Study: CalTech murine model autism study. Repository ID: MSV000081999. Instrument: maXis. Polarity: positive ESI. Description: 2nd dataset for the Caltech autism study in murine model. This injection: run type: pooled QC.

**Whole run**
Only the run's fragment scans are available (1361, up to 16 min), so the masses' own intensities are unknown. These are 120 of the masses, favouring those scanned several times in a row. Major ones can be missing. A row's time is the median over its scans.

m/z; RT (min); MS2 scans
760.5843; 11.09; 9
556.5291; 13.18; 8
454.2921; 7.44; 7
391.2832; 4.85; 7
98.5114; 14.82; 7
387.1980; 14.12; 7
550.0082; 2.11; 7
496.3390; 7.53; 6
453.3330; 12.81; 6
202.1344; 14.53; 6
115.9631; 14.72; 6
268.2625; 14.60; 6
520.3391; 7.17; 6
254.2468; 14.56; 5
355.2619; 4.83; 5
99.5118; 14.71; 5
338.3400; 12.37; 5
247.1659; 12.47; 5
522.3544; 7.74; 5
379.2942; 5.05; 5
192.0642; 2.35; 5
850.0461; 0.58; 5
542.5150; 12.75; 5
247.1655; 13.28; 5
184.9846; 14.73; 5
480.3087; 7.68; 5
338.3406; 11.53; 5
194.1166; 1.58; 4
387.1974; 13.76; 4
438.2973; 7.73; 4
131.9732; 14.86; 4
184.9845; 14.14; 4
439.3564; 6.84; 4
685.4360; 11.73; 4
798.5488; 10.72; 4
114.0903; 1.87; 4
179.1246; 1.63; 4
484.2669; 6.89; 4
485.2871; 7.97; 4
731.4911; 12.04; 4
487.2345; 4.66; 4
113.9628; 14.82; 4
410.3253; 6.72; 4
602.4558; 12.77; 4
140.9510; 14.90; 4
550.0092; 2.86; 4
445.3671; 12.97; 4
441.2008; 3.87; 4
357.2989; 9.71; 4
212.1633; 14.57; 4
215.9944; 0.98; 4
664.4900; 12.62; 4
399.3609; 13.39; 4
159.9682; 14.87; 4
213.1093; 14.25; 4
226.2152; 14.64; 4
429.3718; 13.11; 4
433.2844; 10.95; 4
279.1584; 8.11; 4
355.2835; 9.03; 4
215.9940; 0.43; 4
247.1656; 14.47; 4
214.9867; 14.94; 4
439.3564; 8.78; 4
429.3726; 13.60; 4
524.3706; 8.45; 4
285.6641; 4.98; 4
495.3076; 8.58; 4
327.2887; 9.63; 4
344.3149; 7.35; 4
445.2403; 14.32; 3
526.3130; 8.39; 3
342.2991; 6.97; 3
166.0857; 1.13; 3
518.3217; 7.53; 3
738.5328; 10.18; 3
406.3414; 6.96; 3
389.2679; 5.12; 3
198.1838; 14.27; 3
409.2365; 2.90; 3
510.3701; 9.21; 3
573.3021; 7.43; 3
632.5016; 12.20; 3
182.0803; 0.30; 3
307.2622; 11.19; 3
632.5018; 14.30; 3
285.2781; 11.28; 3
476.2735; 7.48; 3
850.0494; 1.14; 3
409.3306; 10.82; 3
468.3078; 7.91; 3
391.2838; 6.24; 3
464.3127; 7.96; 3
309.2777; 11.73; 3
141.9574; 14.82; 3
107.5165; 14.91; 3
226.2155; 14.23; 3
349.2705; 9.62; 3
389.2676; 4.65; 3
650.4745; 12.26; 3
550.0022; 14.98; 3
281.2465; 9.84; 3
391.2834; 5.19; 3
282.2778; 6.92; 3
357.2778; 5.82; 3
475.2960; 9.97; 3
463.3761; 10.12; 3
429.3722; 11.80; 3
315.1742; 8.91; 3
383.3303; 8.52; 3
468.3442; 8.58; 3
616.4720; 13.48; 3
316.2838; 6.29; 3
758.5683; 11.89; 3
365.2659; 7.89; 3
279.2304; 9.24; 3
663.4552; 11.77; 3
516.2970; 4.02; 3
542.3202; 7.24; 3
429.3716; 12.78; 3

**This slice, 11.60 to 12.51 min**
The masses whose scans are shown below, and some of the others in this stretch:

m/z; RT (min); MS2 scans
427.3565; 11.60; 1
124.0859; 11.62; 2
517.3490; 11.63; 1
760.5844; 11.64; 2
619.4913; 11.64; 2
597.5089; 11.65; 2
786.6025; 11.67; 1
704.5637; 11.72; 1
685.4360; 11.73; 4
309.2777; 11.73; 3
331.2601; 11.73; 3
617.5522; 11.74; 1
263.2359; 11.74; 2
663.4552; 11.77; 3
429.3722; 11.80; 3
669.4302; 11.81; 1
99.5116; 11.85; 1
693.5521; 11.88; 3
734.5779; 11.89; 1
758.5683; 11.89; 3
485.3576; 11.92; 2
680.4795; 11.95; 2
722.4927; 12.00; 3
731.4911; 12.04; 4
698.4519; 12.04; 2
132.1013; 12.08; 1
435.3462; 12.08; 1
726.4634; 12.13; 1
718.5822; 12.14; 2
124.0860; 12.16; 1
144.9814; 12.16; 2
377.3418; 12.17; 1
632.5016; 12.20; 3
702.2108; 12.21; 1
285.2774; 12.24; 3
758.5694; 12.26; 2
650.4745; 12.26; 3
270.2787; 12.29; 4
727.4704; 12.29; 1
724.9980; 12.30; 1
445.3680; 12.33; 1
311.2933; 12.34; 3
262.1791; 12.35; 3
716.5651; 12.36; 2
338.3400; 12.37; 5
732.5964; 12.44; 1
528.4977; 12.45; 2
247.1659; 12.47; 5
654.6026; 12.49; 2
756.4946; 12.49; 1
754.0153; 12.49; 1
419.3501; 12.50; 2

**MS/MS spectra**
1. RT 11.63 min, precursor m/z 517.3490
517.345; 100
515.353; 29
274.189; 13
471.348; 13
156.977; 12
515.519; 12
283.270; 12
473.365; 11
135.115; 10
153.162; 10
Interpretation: Ion formula probably C29H50NaO6+. Another ion of the same compound would help confirm this.

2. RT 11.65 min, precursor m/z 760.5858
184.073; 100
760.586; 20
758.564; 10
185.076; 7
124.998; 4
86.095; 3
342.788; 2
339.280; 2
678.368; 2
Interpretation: Fragments are those of a phosphatidylcholine. Mass fits PC 34:1, C42H82NO8P, as [M+H]+.
Assigned peaks:
  184.073 C5H15NO4P+
  760.586 precursor

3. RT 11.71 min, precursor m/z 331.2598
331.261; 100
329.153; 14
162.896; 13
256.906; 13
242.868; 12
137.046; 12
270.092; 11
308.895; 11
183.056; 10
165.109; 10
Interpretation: The ion is C20H36NaO2+. Another ion of the same compound would help confirm this.

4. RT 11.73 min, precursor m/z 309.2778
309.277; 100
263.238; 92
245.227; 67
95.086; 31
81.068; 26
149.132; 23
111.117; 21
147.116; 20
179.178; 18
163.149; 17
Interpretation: Likely formula C20H36O2 ([M+H]+, ion C20H37O2+). (p = 0.95).
Assigned peaks:
  95.086 C7H11+
  111.117 C8H15+
  147.116 C11H15+
  149.132 C11H17+
  163.149 C12H19+
  179.178 C13H23+
  245.227 C18H29+
  263.238 C18H31O+ loss of C2H6O
  309.277 precursor

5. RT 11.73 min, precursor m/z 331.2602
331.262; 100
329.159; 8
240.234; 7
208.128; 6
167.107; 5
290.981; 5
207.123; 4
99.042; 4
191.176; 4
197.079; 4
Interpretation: Appears at about the same time as scan 4, and together they fit one molecule, C20H36O2, as [M+H]+ there and [M+Na]+ here. That would make the ion C20H36NaO2+.

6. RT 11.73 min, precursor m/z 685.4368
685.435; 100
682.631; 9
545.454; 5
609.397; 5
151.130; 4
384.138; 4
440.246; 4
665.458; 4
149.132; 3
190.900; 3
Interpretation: Ion formula probably C42H63NaO4P+. Another ion of the same compound would help confirm this.

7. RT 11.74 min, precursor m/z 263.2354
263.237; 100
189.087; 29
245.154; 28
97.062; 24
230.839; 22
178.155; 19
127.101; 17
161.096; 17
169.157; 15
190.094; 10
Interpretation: Ion formula probably C18H31O+. This scan alone may not settle the call.

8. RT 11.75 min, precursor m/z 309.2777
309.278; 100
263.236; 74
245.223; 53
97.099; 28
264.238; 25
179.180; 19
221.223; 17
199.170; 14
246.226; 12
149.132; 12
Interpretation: The ion is C20H37O2+. This scan alone may not settle the call.

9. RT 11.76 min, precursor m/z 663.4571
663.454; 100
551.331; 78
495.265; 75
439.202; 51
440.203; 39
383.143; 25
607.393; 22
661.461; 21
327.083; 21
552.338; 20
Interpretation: Ion formula probably C42H64O4P+. (p = 0.87).
Assigned peaks:
  383.143 C22H24O4P+
  439.202 C26H32O4P+
  495.265 C30H40O4P+
  551.331 C34H48O4P+
  607.393 C38H56O4P+ loss of C4H8
  663.454 precursor
Structure candidates for C42H63O4P [M+H]+, most likely first:
  Tris(2,4-di-tert-butylphenyl)phosphate, CC(C)(C)c1ccc(OP(=O)(Oc2ccc(C(C)(C)C)cc2C(C)(C)C)Oc2ccc(C(C)(C)C)cc2C(C)(C)C)c(C(C)(C)C)c1: 0.32
  something else: 0.68

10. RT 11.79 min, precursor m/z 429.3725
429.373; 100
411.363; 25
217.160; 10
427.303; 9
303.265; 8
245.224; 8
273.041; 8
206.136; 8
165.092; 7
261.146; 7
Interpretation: The ion is C29H49O2+.

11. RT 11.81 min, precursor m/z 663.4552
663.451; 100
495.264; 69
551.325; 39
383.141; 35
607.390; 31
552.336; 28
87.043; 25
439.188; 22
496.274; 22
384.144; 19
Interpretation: [M+H]+ of C42H63O4P; best candidate, uncertain: Tris(2,4-di-tert-butylphenyl)phosphate, CC(C)(C)c1ccc(OP(=O)(Oc2ccc(C(C)(C)C)cc2C(C)(C)C)Oc2ccc(C(C)(C)C)cc2C(C)(C)C)c(C(C)(C)C)c1. (p = 0.52).
Assigned peaks:
  383.141 C22H24O4P+
  495.264 C30H40O4P+
  551.325 C34H48O4P+
  607.390 C38H56O4P+ loss of C4H8
  663.451 precursor
Structure candidates for C42H63O4P [M+H]+, most likely first:
  Tris(2,4-di-tert-butylphenyl)phosphate, CC(C)(C)c1ccc(OP(=O)(Oc2ccc(C(C)(C)C)cc2C(C)(C)C)Oc2ccc(C(C)(C)C)cc2C(C)(C)C)c(C(C)(C)C)c1: 0.52
  tris(3,4-ditert-butylphenyl) phosphate, CC(C)(C)c1ccc(OP(=O)(Oc2ccc(C(C)(C)C)c(C(C)(C)C)c2)Oc2ccc(C(C)(C)C)c(C(C)(C)C)c2)cc1C(C)(C)C: 0.07
  tris(3,5-ditert-butylphenyl) phosphate, CC(C)(C)c1cc(OP(=O)(Oc2cc(C(C)(C)C)cc(C(C)(C)C)c2)Oc2cc(C(C)(C)C)cc(C(C)(C)C)c2)cc(C(C)(C)C)c1: 0.05
  tris(2,5-ditert-butylphenyl) phosphate, CC(C)(C)c1ccc(C(C)(C)C)c(OP(=O)(Oc2cc(C(C)(C)C)ccc2C(C)(C)C)Oc2cc(C(C)(C)C)ccc2C(C)(C)C)c1: 0.03
  tris(2,3-ditert-butylphenyl) phosphate, CC(C)(C)c1cccc(OP(=O)(Oc2cccc(C(C)(C)C)c2C(C)(C)C)Oc2cccc(C(C)(C)C)c2C(C)(C)C)c1C(C)(C)C: 0.03
  something else: 0.30

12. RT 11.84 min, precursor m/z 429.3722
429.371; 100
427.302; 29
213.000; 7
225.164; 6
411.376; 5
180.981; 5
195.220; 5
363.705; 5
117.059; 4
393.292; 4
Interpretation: The ion is C29H49O2+. This scan alone may not settle the call.

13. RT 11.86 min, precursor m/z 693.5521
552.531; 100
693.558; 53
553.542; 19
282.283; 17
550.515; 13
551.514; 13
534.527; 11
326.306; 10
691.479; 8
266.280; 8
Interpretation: Ion formula probably C37H78N2O7P+. (p = 0.58).
Assigned peaks:
  326.306 C20H40NO2+
  550.515 C35H68NO3+
  551.514 C34H67N2O3+
  552.531 C35H70NO3+
  693.558 precursor

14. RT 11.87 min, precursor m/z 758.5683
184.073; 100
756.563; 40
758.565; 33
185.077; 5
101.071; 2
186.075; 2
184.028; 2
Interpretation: [M+H]+ of PC 34:2, C42H80NO8P (rule-based lipid annotation).
Assigned peaks:
  184.073 C5H15NO4P+
  758.565 precursor

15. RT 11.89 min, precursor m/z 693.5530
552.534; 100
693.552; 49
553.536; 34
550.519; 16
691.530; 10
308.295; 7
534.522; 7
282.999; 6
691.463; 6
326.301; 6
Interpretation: Ion formula probably C37H78N2O7P+. (p = 0.59).
Assigned peaks:
  308.295 C20H38NO+
  534.522 C35H68NO2+
  550.519 C35H68NO3+
  552.534 C35H70NO3+
  693.552 precursor

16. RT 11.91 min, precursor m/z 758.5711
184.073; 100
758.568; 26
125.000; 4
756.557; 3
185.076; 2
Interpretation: PC 34:2, C42H80NO8P, [M+H]+; phosphatidylcholine by its class-specific fragments.
Assigned peaks:
  184.073 C5H15NO4P+
  758.568 precursor

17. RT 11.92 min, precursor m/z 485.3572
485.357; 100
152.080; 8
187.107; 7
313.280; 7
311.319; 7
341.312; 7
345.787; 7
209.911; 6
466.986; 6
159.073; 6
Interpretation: Ion formula probably C29H50NaO4+. Another ion of the same compound would help confirm this.

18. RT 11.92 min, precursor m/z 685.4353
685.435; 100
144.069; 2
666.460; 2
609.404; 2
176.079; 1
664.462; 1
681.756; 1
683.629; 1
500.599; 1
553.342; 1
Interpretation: Elutes with scan 11, and the two masses fit one molecule, C42H63O4P, as [M+H]+ there and [M+Na]+ here. That would make the ion C42H63NaO4P+.

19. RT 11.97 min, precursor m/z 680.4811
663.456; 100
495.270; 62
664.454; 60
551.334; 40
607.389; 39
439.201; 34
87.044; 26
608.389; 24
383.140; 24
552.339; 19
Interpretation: Ion formula probably C42H67NO4P+.

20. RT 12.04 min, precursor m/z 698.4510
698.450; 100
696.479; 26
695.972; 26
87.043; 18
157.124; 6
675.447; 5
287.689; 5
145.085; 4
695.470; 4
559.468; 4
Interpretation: Low-mass fragments fit 87.043 C4H7O2+.

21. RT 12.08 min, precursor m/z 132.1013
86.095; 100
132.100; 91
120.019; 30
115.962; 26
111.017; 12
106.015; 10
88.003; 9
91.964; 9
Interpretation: Likely formula C6H13NO2 ([M+H]+, ion C6H14NO2+). (p = 0.91).
Assigned peaks:
  86.095 C5H12N+ loss of CH2O2
  132.100 precursor
Structure candidates for C6H13NO2 [M+H]+, most likely first:
  Leucine, CC(C)CC(N)C(=O)O: 0.08
  Isoleucine, CCC(C)C(N)C(=O)O: 0.04
  something else: 0.88

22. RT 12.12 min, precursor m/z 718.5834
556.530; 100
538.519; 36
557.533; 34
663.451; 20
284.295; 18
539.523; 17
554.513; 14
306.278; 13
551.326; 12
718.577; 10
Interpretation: [M+H]+ of HexCer 34:0;O3, C40H79NO9. (p = 0.90).
Assigned peaks:
  284.295 C18H38NO+
  306.278 C20H36NO+
  538.519 C34H68NO3+
  554.513 C34H68NO4+
  556.530 C34H70NO4+

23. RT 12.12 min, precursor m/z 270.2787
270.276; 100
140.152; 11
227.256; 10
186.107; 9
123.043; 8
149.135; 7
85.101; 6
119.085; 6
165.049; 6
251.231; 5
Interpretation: Ion formula probably C17H36NO+. This scan alone may not settle the call.

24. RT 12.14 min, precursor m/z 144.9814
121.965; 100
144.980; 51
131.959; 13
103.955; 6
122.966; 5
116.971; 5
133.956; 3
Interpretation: Reads as inorganic or metal-containing ion. (p = 0.80)

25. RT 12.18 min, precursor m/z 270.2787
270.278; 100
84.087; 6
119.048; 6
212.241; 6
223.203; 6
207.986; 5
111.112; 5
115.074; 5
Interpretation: Ion formula probably C17H36NO+. This scan alone may not settle the call.

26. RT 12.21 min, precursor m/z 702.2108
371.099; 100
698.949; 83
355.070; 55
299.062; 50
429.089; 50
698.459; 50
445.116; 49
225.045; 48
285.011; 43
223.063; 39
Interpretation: Reads as siloxane background ion. This scan alone may not settle the call. (p = 0.93)

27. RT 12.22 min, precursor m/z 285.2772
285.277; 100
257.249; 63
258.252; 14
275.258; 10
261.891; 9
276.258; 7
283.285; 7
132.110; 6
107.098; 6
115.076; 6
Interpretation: The ion is C18H37O2+. This scan alone may not settle the call.

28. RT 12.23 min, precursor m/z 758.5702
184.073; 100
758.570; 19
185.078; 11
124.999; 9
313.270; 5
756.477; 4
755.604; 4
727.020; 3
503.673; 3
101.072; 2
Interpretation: [M+H]+ of PC 34:2, C42H80NO8P (rule-based lipid annotation).
Assigned peaks:
  124.999 C2H6O4P+
  184.073 C5H15NO4P+
  758.570 precursor

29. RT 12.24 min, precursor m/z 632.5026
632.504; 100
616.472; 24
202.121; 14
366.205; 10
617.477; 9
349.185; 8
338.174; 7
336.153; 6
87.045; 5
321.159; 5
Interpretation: Low-mass fragments fit 87.045 C4H7O2+. Tentative formulas, best first: C35H71NO6P+, score 0.19.

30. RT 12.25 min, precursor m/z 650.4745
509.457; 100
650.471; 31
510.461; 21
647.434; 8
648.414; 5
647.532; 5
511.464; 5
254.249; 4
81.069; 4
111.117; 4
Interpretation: Level 3: PE 29:0 | C34H68NO8P | [M+H]+.
Assigned peaks:
  81.069 C6H9+
  111.117 C8H15+
  254.249 C16H32NO+
  509.457 C32H61O4+
  650.471 precursor

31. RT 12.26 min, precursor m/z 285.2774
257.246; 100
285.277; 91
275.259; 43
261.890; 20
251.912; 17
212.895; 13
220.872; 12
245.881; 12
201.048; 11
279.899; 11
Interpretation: Tentatively ethyl hexadecanoate, CCCCCCCCCCCCCCCC(=O)OCC or a related isomer (C18H36O2, [M+H]+).

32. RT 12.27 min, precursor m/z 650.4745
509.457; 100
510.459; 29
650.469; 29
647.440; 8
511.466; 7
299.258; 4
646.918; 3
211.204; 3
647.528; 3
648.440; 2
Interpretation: PE 29:0, C34H68NO8P, [M+H]+; phosphatidylethanolamine by its class-specific fragments.
Assigned peaks:
  509.457 C32H61O4+
  650.469 precursor

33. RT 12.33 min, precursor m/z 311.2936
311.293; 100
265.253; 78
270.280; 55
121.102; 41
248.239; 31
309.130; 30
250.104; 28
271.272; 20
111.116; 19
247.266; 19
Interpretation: Tentatively the lipid FA 18:1 ethyl ester (C20H38O2, [M+H]+). Much of the strong signal is not assigned to this ion.

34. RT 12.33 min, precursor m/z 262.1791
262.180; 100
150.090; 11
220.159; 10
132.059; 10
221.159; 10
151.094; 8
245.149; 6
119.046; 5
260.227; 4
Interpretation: Ion formula probably C16H24NO2+. This scan alone may not settle the call.

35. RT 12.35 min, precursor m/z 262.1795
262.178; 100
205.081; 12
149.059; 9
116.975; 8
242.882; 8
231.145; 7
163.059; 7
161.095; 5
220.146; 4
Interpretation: Ion formula probably C16H24NO2+. This scan alone may not settle the call.

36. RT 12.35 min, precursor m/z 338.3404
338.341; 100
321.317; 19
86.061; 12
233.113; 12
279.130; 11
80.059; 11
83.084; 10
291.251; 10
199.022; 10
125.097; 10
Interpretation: Ion formula probably C22H44NO+.

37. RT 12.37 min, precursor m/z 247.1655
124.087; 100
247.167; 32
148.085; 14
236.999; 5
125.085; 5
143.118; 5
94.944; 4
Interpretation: Ion formula probably C12H19N6+. This scan alone may not settle the call. (p = 0.86).
Assigned peaks:
  124.087 C6H10N3+
  148.085 C8H10N3+ loss of C4H9N3
  247.167 precursor

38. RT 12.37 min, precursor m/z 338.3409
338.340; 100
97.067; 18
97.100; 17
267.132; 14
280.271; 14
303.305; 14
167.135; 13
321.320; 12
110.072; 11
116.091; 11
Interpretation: Ion formula probably C22H44NO+. This scan alone may not settle the call.

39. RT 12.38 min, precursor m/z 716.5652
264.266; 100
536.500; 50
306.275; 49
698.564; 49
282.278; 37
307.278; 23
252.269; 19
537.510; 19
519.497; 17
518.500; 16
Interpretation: Likely formula C40H77NO9 ([M+H]+, ion C40H78NO9+). (p = 0.94). Likely class: Sphingolipids.
Assigned peaks:
  252.269 C17H34N+
  264.266 C18H34N+
  282.278 C18H36NO+
  536.500 C34H66NO3+

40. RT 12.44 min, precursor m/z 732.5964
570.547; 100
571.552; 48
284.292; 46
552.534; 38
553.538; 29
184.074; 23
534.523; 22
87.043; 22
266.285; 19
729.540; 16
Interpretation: Likely formula C41H81NO9 ([M+H]+, ion C41H82NO9+). (p = 0.90).
Assigned peaks:
  87.043 C4H7O2+
  266.285 C18H36N+
  534.523 C35H68NO2+
  552.534 C35H70NO3+
  570.547 C35H72NO4+

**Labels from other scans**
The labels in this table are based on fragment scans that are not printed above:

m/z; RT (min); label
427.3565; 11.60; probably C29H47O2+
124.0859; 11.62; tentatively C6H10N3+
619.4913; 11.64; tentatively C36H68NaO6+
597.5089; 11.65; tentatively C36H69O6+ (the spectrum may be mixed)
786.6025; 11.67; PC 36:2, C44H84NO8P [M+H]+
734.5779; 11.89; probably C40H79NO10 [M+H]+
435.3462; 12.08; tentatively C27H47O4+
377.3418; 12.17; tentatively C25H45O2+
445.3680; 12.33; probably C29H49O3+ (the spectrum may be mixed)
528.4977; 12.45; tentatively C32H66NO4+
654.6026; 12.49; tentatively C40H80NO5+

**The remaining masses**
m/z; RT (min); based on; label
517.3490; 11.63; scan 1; tentatively C29H50NaO6+
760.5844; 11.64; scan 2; PC 34:1, C42H82NO8P [M+H]+
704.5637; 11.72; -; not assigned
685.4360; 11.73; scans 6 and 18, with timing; probably [M+Na]+ of the molecule that gives 663.4552 (tentatively Tris(2,4-di-tert-butylphenyl)phosphate), usually a lab contaminant
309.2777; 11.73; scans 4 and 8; probably C20H36O2 [M+H]+
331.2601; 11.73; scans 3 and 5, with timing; probably [M+Na]+ of the molecule that gives 309.2777 (C20H36O2)
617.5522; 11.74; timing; probably [2M+H]+ of the molecule that gives 309.2777 (C20H36O2)
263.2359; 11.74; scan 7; tentatively C18H31O+
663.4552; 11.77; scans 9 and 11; tentatively Tris(2,4-di-tert-butylphenyl)phosphate, C42H63O4P [M+H]+, usually a lab contaminant
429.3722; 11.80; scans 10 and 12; probably C29H49O2+
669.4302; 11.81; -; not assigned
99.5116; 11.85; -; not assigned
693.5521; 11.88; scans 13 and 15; tentatively C37H78N2O7P+
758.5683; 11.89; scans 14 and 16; PC 34:2, C42H80NO8P [M+H]+
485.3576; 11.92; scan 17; tentatively C29H50NaO4+
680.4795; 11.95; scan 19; tentatively C42H67NO4P+
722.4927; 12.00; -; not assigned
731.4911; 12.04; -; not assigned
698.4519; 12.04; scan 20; not assigned
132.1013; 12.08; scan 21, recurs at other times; probably C6H13NO2 [M+H]+ (perhaps background, or a peak's tail)
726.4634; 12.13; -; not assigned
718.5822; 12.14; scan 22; HexCer 34:0;O3, C40H79NO9 [M+H]+
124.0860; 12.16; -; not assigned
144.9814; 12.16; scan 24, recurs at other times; probably an inorganic or metal-containing ion (perhaps background, or a peak's tail)
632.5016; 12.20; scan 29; not assigned
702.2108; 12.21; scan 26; probably a siloxane background ion
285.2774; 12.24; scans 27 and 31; tentatively ethyl hexadecanoate or an isomer, C18H36O2 [M+H]+
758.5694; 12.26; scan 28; PC 34:2, C42H80NO8P [M+H]+
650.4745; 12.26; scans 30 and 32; PE 29:0, C34H68NO8P [M+H]+
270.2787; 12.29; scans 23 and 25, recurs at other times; tentatively C17H36NO+ (perhaps background, or a peak's tail)
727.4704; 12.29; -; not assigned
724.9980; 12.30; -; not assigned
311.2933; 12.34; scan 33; tentatively FA 18:1 ethyl ester, C20H38O2 [M+H]+ (the spectrum may be mixed)
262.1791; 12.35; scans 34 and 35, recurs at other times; tentatively C16H24NO2+ (perhaps background, or a peak's tail)
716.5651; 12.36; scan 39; probably C40H77NO9 [M+H]+
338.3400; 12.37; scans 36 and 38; tentatively C22H44NO+
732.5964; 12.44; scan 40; probably C41H81NO9 [M+H]+
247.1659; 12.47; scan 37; tentatively C12H19N6+
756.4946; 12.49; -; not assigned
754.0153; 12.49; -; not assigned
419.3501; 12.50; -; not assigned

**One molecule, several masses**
- At 11.73 min, 3 masses probably come from one molecule, C20H36O2: 309.2777 [M+H]+, 331.2601 [M+Na]+ and 617.5522 [2M+H]+.
- At 11.77 min, 2 masses probably come from one molecule, tentatively Tris(2,4-di-tert-butylphenyl)phosphate (C42H63O4P), usually a lab contaminant: 663.4552 [M+H]+ and 685.4360 [M+Na]+.